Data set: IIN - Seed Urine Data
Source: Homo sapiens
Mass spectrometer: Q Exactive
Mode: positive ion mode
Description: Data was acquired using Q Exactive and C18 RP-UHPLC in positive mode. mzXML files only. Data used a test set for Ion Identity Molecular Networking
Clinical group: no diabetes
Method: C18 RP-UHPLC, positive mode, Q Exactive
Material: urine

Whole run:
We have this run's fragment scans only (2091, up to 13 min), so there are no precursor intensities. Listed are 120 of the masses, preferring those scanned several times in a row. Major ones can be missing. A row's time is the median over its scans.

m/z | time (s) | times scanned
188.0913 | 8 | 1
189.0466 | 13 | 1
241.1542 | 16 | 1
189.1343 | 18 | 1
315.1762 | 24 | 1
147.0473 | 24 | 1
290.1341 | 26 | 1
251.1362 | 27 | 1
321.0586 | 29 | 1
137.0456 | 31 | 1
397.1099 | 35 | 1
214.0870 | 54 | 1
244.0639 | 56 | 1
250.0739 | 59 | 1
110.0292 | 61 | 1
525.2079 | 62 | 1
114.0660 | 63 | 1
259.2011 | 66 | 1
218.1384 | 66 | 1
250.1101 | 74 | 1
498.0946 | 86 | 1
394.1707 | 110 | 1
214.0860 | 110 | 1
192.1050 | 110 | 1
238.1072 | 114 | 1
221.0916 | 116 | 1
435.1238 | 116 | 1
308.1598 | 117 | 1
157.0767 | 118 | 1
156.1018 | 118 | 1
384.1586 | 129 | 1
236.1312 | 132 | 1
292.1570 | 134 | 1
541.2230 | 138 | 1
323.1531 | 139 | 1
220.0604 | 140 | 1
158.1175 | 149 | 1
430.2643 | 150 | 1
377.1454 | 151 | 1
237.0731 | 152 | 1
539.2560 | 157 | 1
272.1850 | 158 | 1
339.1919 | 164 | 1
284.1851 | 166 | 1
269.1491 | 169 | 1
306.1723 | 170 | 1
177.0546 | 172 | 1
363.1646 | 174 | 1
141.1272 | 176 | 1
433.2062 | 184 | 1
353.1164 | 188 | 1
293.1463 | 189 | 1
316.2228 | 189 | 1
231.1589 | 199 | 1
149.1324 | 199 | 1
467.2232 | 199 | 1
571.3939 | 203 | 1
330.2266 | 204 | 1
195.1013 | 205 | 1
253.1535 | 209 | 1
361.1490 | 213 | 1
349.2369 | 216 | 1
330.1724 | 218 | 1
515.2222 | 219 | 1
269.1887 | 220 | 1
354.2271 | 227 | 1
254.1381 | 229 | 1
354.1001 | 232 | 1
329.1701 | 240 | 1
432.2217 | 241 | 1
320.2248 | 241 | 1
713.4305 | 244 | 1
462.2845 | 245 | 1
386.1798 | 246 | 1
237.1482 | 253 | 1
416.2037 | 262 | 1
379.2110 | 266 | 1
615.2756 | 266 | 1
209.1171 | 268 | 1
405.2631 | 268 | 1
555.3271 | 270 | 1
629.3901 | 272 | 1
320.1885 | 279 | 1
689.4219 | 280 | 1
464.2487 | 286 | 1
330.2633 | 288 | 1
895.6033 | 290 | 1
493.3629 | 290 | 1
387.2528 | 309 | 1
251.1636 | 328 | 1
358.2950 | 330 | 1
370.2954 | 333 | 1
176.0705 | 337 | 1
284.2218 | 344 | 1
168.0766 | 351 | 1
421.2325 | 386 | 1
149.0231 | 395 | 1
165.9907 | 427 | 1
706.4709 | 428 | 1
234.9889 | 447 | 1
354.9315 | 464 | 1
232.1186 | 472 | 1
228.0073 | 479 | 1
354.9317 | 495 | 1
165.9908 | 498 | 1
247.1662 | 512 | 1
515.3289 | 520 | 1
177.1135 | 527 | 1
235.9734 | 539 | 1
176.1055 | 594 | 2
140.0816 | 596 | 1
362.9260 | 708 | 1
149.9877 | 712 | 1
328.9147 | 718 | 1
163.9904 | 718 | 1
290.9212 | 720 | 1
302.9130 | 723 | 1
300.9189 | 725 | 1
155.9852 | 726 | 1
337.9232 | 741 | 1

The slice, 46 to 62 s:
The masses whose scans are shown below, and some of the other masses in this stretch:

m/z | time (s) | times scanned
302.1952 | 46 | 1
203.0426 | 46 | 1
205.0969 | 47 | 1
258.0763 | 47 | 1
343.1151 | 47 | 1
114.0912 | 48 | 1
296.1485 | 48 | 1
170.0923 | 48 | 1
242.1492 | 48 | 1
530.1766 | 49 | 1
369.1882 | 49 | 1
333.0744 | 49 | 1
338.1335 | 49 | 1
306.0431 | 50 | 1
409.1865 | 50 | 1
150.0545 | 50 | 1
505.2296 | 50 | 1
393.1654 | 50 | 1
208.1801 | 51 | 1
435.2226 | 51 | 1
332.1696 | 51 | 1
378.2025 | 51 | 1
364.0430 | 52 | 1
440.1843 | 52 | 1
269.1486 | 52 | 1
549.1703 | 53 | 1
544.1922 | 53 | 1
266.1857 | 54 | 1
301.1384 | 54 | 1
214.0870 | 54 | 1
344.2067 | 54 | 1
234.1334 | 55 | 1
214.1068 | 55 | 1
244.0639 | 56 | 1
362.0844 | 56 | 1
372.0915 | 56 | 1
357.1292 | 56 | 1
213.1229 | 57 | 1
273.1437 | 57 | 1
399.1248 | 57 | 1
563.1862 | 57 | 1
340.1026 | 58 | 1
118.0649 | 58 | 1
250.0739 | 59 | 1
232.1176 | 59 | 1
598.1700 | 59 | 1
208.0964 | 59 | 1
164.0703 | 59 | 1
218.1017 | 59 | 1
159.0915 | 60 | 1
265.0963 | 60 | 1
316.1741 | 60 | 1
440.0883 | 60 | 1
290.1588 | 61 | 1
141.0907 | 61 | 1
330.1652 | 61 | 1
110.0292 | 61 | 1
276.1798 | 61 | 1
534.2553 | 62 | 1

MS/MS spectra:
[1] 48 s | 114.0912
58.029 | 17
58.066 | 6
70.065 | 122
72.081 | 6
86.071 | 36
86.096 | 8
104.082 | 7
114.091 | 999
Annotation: Likely formula C6H11NO ([M+H]+, ion C6H12NO+). (p = 0.74).
Assigned peaks:
- 114.091: C6H12NO+ precursor
- 86.096: C5H12N+ loss of CO
- 72.081: C4H10N+ loss of C2H2O
- 70.065: C4H8N+ loss of C2H4O
- 58.066: C3H8N+ loss of C3H4O
- 58.029: C2H4NO+ loss of C4H8

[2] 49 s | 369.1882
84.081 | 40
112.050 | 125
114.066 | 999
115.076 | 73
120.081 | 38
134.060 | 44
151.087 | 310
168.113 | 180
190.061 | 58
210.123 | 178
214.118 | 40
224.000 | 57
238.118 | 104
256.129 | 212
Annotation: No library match. Formula: undetermined. Small ions: 168.113 C8H14N3O+, 151.087 C8H11N2O+, 115.076 C6H11O2+, 114.066 C4H8N3O+, 112.050 C4H6N3O+.

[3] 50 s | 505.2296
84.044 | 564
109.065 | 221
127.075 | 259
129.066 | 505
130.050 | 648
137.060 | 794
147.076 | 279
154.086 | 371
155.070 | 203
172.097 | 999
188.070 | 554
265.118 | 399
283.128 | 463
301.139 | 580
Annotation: Likely formula C24H32N4O8 ([M+H]+, ion C24H33N4O8+). (p = 0.96). Likely class: Carboxylic acids and derivatives.
Assigned peaks:
- 301.139: C13H21N2O6+
- 283.128: C13H19N2O5+
- 265.118: C13H17N2O4+
- 188.070: C11H10NO2+
- 172.097: C8H14NO3+
- 155.070: C8H11O3+
- 154.086: C8H12NO2+
- 147.076: C5H11N2O3+
- 137.060: C8H9O2+
- 130.050: C5H8NO3+
- 129.066: C5H9N2O2+
- 127.075: C7H11O2+
- 109.065: C7H9O+
- 84.044: C4H6NO+

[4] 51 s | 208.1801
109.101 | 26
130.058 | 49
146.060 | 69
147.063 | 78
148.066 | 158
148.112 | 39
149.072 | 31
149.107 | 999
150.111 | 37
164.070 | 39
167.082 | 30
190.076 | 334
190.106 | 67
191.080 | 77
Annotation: Best ion formula, uncertain: C12H22N3+. (p = 0.58).
Assigned peaks:
- 149.107: C9H13N2+ loss of C3H9N

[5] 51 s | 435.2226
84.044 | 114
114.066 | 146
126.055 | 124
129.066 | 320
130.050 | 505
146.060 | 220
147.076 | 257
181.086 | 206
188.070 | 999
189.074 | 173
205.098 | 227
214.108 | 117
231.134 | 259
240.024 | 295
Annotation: Best ion formula, uncertain: C21H31N4O6+. (p = 0.51).
Assigned peaks:
- 240.024: C8H6N3O6+
- 231.134: C10H19N2O4+
- 214.108: C10H16NO4+
- 205.098: C11H13N2O2+
- 188.070: C11H10NO2+
- 181.086: C10H13O3+
- 147.076: C5H11N2O3+
- 146.060: C9H8NO+
- 130.050: C5H8NO3+
- 129.066: C5H9N2O2+
- 126.055: C6H8NO2+
- 114.066: C4H8N3O+
- 84.044: C4H6NO+

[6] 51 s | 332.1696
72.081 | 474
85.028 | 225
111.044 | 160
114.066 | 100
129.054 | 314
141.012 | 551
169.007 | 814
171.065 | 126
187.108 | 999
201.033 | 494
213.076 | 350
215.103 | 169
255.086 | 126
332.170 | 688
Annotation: Best ion formula, uncertain: C15H26NO7+. Some main peaks are unassigned, so the spectrum may be mixed.

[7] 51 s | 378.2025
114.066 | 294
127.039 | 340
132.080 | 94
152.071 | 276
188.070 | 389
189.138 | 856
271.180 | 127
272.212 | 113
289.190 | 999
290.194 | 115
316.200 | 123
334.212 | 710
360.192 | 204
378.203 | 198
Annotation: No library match. Tentative formulas, best first: C19H28N3O5+ 0.42. Precursor loses H2O to 360.192, CO2 to 334.212. Small ions: 152.071 C8H10NO2+, 132.080 C9H10N+, 127.039 C6H7O3+, 114.066 C4H8N3O+.

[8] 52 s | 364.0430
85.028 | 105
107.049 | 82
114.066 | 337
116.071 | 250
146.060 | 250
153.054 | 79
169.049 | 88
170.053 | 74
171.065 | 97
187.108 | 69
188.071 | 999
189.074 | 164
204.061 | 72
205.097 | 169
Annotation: Best ion formula, uncertain: C14H15KNO8+. This ion alone may not settle the call. (p = 0.63).
Assigned peaks:
- 188.071: C11H10NO2+
- 171.065: C8H11O4+
- 169.049: C8H9O4+
- 153.054: C8H9O3+
- 146.060: C9H8NO+
- 116.071: C5H10NO2+
- 107.049: C7H7O+
- 85.028: C4H5O2+

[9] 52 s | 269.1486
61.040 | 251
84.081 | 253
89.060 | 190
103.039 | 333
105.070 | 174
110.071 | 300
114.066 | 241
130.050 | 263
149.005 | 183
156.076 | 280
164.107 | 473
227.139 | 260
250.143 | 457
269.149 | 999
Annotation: Likely formula C13H20N2O4 ([M+H]+, ion C13H21N2O4+). A better scan would help confirm this. (p = 0.73).
Assigned peaks:
- 269.149: C13H21N2O4+ precursor
- 227.139: C11H19N2O3+ loss of C2H2O
- 164.107: C10H14NO+
- 130.050: C5H8NO3+
- 105.070: C8H9+
- 103.039: C4H7O3+
- 89.060: C4H9O2+
- 84.081: C5H10N+

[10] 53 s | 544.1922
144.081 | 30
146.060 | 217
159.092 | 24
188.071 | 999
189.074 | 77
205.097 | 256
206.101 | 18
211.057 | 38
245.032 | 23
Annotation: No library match. Tentative formulas, best first: C26H30N3O10+ 0.11.

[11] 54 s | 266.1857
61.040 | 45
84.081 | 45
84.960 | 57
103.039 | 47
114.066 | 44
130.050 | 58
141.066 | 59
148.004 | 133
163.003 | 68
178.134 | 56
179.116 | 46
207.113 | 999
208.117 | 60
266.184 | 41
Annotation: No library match. Formula: undetermined. Precursor loses C3H9N to 207.113. Small ions: 141.066 C6H9N2O2+.

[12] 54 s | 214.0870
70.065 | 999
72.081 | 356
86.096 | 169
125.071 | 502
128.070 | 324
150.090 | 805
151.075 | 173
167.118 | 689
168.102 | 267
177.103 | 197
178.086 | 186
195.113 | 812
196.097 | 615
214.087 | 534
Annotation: Best ion formula, uncertain: C8H17NNaO2S+. This ion alone may not settle the call.

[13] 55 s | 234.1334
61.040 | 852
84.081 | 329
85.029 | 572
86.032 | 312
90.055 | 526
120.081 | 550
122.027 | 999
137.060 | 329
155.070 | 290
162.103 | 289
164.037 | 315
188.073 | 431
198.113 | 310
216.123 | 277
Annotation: Ion formula C10H20NO5+; adduct and structure open. A better scan would help confirm this. (p = 0.95).
Assigned peaks:
- 216.123: C10H18NO4+ loss of H2O
- 198.113: C10H16NO3+ loss of 2 H2O
- 155.070: C8H11O3+
- 137.060: C8H9O2+
- 85.029: C4H5O2+

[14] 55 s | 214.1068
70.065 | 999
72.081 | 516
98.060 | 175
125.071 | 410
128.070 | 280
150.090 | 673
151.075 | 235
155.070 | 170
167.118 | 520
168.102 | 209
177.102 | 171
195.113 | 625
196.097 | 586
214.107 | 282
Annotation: Likely formula C10H15NO4 ([M+H]+, ion C10H16NO4+). (p = 0.77).
Assigned peaks:
- 214.107: C10H16NO4+ precursor
- 196.097: C10H14NO3+ loss of H2O
- 168.102: C9H14NO2+ loss of CH2O2
- 155.070: C8H11O3+ loss of C2H5NO
- 151.075: C9H11O2+ loss of CH5NO2
- 128.070: C6H10NO2+ loss of C4H6O2
- 98.060: C5H8NO+
- 72.081: C4H10N+
- 70.065: C4H8N+

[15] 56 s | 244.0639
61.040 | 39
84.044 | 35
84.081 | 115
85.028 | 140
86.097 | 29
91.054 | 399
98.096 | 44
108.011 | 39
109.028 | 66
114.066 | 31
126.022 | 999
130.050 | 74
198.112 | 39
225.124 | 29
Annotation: Tentatively phenylacetyltaurine, O=C(Cc1ccccc1)NCCS(=O)(=O)O (C10H13NO4S, [M+H]+). (p = 0.57).
Candidates for C10H13NO4S [M+H]+, with the chance of each:
- phenylacetyltaurine, O=C(Cc1ccccc1)NCCS(=O)(=O)O 0.57
- something else 0.43
Assigned peaks:
- 130.050: C5H8NO3+
- 126.022: C2H8NO3S+
- 109.028: C6H5O2+
- 98.096: C6H12N+
- 91.054: C7H7+
- 85.028: C4H5O2+
- 84.081: C5H10N+

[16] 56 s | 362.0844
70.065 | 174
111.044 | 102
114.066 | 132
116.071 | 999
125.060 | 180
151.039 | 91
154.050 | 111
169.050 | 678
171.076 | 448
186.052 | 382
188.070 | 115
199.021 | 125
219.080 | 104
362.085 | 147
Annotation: Likely formula C15H17NO8 ([M+Na]+, ion C15H17NNaO8+). This ion alone may not settle the call. (p = 0.90).
Assigned peaks:
- 362.085: C15H17NNaO8+ precursor
- 199.021: C6H8NaO6+
- 188.070: C11H10NO2+
- 186.052: C9H9NNaO2+
- 169.050: C8H9O4+
- 154.050: C7H8NO3+
- 151.039: C8H7O3+
- 125.060: C7H9O2+
- 116.071: C5H10NO2+
- 111.044: C6H7O2+
- 70.065: C4H8N+

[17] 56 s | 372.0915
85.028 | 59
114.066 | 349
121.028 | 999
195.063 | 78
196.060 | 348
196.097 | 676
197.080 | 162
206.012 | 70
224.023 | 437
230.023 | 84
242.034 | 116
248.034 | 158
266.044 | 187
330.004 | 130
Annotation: Likely formula C15H17NO10 ([M+H]+, ion C15H18NO10+). A better scan would help confirm this. (p = 0.92).
Candidates for C15H17NO10 [M+H]+, with the chance of each:
- O=C(O)CNC(=O)c1ccccc1OC1OC(C(=O)O)C(O)C(O)C1O 0.17
- O=C(O)CNC(=O)c1ccc(OC2OC(C(=O)O)C(O)C(O)C2O)cc1 (in silico) 0.12
- salicyluric beta-glucuronide, O=C(CNC(=O)c1ccccc1O)OC1OC(C(=O)O)C(O)C(O)C1O 0.10
- O=C(O)CNC(=O)c1cccc(OC2OC(C(=O)O)C(O)C(O)C2O)c1 0.03
- something else 0.58
Assigned peaks:
- 197.080: C10H13O4+
- 196.097: C10H14NO3+
- 196.060: C9H10NO4+
- 121.028: C7H5O2+
- 85.028: C4H5O2+

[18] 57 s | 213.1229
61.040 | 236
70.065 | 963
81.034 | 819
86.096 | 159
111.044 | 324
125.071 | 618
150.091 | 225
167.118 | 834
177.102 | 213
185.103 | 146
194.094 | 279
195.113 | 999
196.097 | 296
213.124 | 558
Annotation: Likely formula C10H16N2O3 ([M+H]+, ion C10H17N2O3+). (p = 0.81).
Assigned peaks:
- 213.124: C10H17N2O3+ precursor
- 196.097: C10H14NO3+ loss of NH3
- 195.113: C10H15N2O2+ loss of H2O
- 177.102: C10H13N2O+ loss of 2 H2O
- 167.118: C9H15N2O+ loss of CH2O2
- 150.091: C9H12NO+ loss of CH5NO2
- 125.071: C6H9N2O+ loss of C4H8O2
- 111.044: C6H7O2+
- 86.096: C5H12N+
- 81.034: C5H5O+
- 70.065: C4H8N+

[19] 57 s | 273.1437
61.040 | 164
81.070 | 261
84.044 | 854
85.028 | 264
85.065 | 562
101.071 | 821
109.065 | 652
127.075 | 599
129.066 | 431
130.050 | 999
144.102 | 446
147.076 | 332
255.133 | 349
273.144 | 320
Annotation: Likely formula C12H20N2O5 ([M+H]+, ion C12H21N2O5+). (p = 0.84).
Assigned peaks:
- 273.144: C12H21N2O5+ precursor
- 255.133: C12H19N2O4+ loss of H2O
- 147.076: C5H11N2O3+
- 144.102: C7H14NO2+
- 130.050: C5H8NO3+
- 129.066: C5H9N2O2+
- 127.075: C7H11O2+
- 109.065: C7H9O+
- 101.071: C4H9N2O+
- 85.065: C5H9O+
- 85.028: C4H5O2+
- 84.044: C4H6NO+
- 81.070: C6H9+

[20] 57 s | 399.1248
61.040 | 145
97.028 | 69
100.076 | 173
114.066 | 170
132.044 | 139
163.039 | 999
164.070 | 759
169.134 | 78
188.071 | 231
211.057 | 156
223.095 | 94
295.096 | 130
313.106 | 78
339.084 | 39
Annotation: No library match. Formula: undetermined. Small ions: 169.134 C9H17N2O+, 114.066 C4H8N3O+, 100.076 C5H10NO+, 97.028 C5H5O2+.

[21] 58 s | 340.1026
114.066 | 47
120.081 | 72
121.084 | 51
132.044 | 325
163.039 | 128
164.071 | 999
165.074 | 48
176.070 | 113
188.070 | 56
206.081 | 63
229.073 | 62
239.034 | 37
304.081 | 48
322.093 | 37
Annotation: Appears at about the same time as scan 16, and the two masses fit one molecule, C15H17NO8, as [M+Na]+ there and [M+H]+ here. The ion is then C15H18NO8+.
Assigned peaks:
- 304.081: C15H14NO6+ loss of 2 H2O
- 206.081: C11H12NO3+
- 188.070: C11H10NO2+
- 176.070: C10H10NO2+
- 164.071: C9H10NO2+
- 163.039: C9H7O3+
- 132.044: C8H6NO+
- 120.081: C8H10N+

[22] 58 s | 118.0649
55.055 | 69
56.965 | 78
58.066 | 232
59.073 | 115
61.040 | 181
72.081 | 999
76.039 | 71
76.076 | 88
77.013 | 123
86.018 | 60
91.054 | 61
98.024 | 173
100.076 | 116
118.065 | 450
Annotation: Best ion formula, uncertain: C8H8N+.

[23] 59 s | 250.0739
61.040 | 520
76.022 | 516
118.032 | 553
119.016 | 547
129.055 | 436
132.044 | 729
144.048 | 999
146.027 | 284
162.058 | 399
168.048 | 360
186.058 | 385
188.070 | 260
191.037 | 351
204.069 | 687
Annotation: Likely formula C9H15NO5S ([M+H]+, ion C9H16NO5S+). (p = 0.97).
Candidates for C9H15NO5S [M+H]+, with the chance of each:
- CC(=O)NC(CSCC(C)C(=O)O)C(=O)O 0.15
- 3-[(2R)-2-acetamido-2-carboxyethyl]sulfanylbutanoic acid, CC(=O)NC(CSC(C)CC(=O)O)C(=O)O 0.10
- something else 0.75
Assigned peaks:
- 204.069: C8H14NO3S+ loss of CH2O2
- 191.037: C7H11O4S+ loss of C2H5NO
- 186.058: C8H12NO2S+ loss of CH2O2 + H2O
- 168.048: C8H10NOS+
- 162.058: C6H12NO2S+ loss of C3H4O3
- 146.027: C5H8NO2S+
- 144.048: C6H10NOS+
- 132.044: C8H6NO+
- 129.055: C6H9O3+
- 119.016: C4H7O2S+
- 118.032: C4H8NOS+
- 76.022: C2H6NS+

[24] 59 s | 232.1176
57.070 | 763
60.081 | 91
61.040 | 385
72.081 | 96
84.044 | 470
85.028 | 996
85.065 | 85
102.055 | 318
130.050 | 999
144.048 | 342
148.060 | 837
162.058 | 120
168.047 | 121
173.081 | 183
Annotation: Likely formula C10H17NO5 ([M+H]+, ion C10H18NO5+). (p = 0.96).
Candidates for C10H17NO5 [M+H]+, with the chance of each:
- CC(C)CC(=O)NC(CCC(=O)O)C(=O)O 0.18
- 2-(2-methylbutanoylamino)pentanedioic acid, CCC(C)C(=O)NC(CCC(=O)O)C(=O)O 0.10
- something else 0.72
Assigned peaks:
- 173.081: C8H13O4+ loss of C2H5NO
- 148.060: C5H10NO4+ loss of C5H8O
- 130.050: C5H8NO3+
- 102.055: C4H8NO2+
- 85.065: C5H9O+
- 85.028: C4H5O2+
- 84.044: C4H6NO+
- 72.081: C4H10N+
- 60.081: C3H10N+
- 57.070: C4H9+

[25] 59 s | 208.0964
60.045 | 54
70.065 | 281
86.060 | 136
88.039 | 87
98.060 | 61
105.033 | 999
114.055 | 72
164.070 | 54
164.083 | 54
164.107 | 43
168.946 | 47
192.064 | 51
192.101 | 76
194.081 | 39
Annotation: Best ion formula, uncertain: C11H14NO3+. (p = 0.78).
Assigned peaks:
- 192.064: C10H10NO3+ loss of CH4
- 164.107: C10H14NO+ loss of CO2
- 164.070: C9H10NO2+ loss of C2H4O
- 114.055: C5H8NO2+ loss of C6H6O
- 105.033: C7H5O+
- 98.060: C5H8NO+
- 88.039: C3H6NO2+
- 86.060: C4H8NO+
- 70.065: C4H8N+
- 60.045: C2H6NO+

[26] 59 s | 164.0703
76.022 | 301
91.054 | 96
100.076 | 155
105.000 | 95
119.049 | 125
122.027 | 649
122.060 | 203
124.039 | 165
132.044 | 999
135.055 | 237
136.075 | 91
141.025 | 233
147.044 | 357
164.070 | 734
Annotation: Likely formula C9H9NO2 ([M+H]+, ion C9H10NO2+). (p = 0.72).
Assigned peaks:
- 164.070: C9H10NO2+ precursor
- 147.044: C9H7O2+ loss of NH3
- 136.075: C8H10NO+ loss of CO
- 132.044: C8H6NO+ loss of CH4O
- 124.039: C6H6NO2+ loss of C3H4
- 122.060: C7H8NO+ loss of C2H2O
- 119.049: C8H7O+ loss of CH3NO
- 91.054: C7H7+ loss of C2H3NO2

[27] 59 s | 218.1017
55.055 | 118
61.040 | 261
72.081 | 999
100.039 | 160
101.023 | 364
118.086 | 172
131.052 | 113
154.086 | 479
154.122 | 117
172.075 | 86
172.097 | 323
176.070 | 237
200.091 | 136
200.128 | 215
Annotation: Tentatively 2-(3-carboxypropanoylamino)-3-methylbutanoic acid, CC(C)C(NC(=O)CCC(=O)O)C(=O)O (C9H15NO5, [M+H]+). (p = 0.67).
Candidates for C9H15NO5 [M+H]+, with the chance of each:
- 2-(3-carboxypropanoylamino)-3-methylbutanoic acid, CC(C)C(NC(=O)CCC(=O)O)C(=O)O 0.67
- N-(3-carboxypropanoyl)-norvaline, CCCC(NC(=O)CCC(=O)O)C(=O)O 0.04
- something else 0.29
Assigned peaks:
- 200.091: C9H14NO4+ loss of H2O
- 172.097: C8H14NO3+ loss of CH2O2
- 154.086: C8H12NO2+ loss of CH2O2 + H2O
- 118.086: C5H12NO2+
- 101.023: C4H5O3+
- 100.039: C4H6NO2+
- 72.081: C4H10N+
- 55.055: C4H7+

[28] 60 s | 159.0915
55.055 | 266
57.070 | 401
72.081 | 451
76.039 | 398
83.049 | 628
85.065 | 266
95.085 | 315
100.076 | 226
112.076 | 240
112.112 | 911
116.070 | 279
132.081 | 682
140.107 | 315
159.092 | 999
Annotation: Ion formula C10H11N2+; adduct and structure open. A better scan would help confirm this.

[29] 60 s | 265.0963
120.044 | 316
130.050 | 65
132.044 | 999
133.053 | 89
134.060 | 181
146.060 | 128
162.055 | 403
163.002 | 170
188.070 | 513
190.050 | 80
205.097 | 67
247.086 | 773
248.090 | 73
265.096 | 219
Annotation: Likely formula C16H12N2O2 ([M+H]+, ion C16H13N2O2+). (p = 0.80).
Candidates for C16H12N2O2 [M+H]+, with the chance of each:
- 2-(3-oxo-1,2-dihydroindol-2-yl)-1,2-dihydroindol-3-one, O=C1c2ccccc2NC1C1Nc2ccccc2C1=O 0.29
- 3-(2-oxo-1,3-dihydroindol-3-yl)-1,3-dihydroindol-2-one, O=C1Nc2ccccc2C1C1C(=O)Nc2ccccc21 0.05
- 1-(3-oxo-1,2-dihydroindol-2-yl)-2H-indol-3-one, O=C1CN(C2Nc3ccccc3C2=O)c2ccccc21 0.04
- something else 0.62
Assigned peaks:
- 265.096: C16H13N2O2+ precursor
- 247.086: C16H11N2O+ loss of H2O
- 188.070: C11H10NO2+ loss of C5H3N
- 162.055: C9H8NO2+
- 146.060: C9H8NO+
- 134.060: C8H8NO+
- 132.044: C8H6NO+
- 120.044: C7H6NO+

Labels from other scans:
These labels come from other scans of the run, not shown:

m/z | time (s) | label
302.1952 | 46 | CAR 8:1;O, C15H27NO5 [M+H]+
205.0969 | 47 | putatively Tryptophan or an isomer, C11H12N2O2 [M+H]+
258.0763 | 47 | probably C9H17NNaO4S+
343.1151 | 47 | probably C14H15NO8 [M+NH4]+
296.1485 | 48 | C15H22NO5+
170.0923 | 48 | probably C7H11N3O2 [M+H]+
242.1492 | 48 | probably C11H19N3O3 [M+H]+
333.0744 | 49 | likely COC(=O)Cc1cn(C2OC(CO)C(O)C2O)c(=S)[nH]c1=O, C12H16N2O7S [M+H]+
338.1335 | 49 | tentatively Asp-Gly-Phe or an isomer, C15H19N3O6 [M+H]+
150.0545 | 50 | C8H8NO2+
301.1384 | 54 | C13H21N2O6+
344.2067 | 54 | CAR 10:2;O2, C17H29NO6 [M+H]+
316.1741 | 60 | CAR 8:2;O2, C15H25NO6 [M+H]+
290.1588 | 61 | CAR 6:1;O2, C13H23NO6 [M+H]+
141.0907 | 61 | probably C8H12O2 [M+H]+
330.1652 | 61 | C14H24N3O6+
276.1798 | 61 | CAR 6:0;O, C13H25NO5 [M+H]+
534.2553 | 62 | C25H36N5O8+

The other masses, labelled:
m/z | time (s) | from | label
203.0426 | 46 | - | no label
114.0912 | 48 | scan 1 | probably C6H11NO [M+H]+
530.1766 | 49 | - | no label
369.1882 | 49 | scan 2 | no label
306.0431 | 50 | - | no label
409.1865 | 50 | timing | probably [2M+H]+ of the molecule that gives 205.0969 (putatively Tryptophan or an isomer)
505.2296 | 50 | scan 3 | probably C24H32N4O8 [M+H]+
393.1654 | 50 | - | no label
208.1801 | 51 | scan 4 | tentatively C12H22N3+
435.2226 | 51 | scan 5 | tentatively C21H31N4O6+
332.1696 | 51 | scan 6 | tentatively C15H26NO7+ (the spectrum may be mixed)
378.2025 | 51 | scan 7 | no label
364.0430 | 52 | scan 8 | tentatively C14H15KNO8+
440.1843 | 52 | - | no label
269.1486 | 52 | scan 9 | probably C13H20N2O4 [M+H]+
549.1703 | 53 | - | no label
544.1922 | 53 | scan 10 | no label
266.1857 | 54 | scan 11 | no label
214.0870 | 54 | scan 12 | tentatively C8H17NNaO2S+
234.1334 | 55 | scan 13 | probably C10H20NO5+
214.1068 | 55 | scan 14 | probably C10H15NO4 [M+H]+
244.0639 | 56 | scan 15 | tentatively phenylacetyltaurine, C10H13NO4S [M+H]+
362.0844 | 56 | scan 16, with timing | probably [M+Na]+ of the molecule that gives 340.1026 (C15H17NO8)
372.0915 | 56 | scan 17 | probably C15H17NO10 [M+H]+
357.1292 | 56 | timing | probably [M+NH4]+ of the molecule that gives 340.1026 (C15H17NO8)
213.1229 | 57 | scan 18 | probably C10H16N2O3 [M+H]+
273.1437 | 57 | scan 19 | probably C12H20N2O5 [M+H]+
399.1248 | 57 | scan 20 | no label
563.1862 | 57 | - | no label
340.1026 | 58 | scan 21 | probably C15H17NO8 [M+H]+
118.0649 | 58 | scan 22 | tentatively C8H8N+
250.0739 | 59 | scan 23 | probably C9H15NO5S [M+H]+
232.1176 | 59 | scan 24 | probably C10H17NO5 [M+H]+
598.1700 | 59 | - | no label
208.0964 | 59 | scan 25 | tentatively C11H14NO3+
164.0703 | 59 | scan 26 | probably C9H9NO2 [M+H]+
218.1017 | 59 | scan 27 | tentatively 2-(3-carboxypropanoylamino)-3-methylbutanoic acid, C9H15NO5 [M+H]+
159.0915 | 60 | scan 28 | probably C10H11N2+
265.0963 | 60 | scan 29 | probably C16H12N2O2 [M+H]+
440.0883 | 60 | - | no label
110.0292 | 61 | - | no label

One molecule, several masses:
- At 47 s, 2 masses probably come from one molecule, putatively Tryptophan or an isomer (C11H12N2O2): 205.0969 [M+H]+ and 409.1865 [2M+H]+.
- At 58 s, 3 masses probably come from one molecule, C15H17NO8: 340.1026 [M+H]+, 362.0844 [M+Na]+ and 357.1292 [M+NH4]+.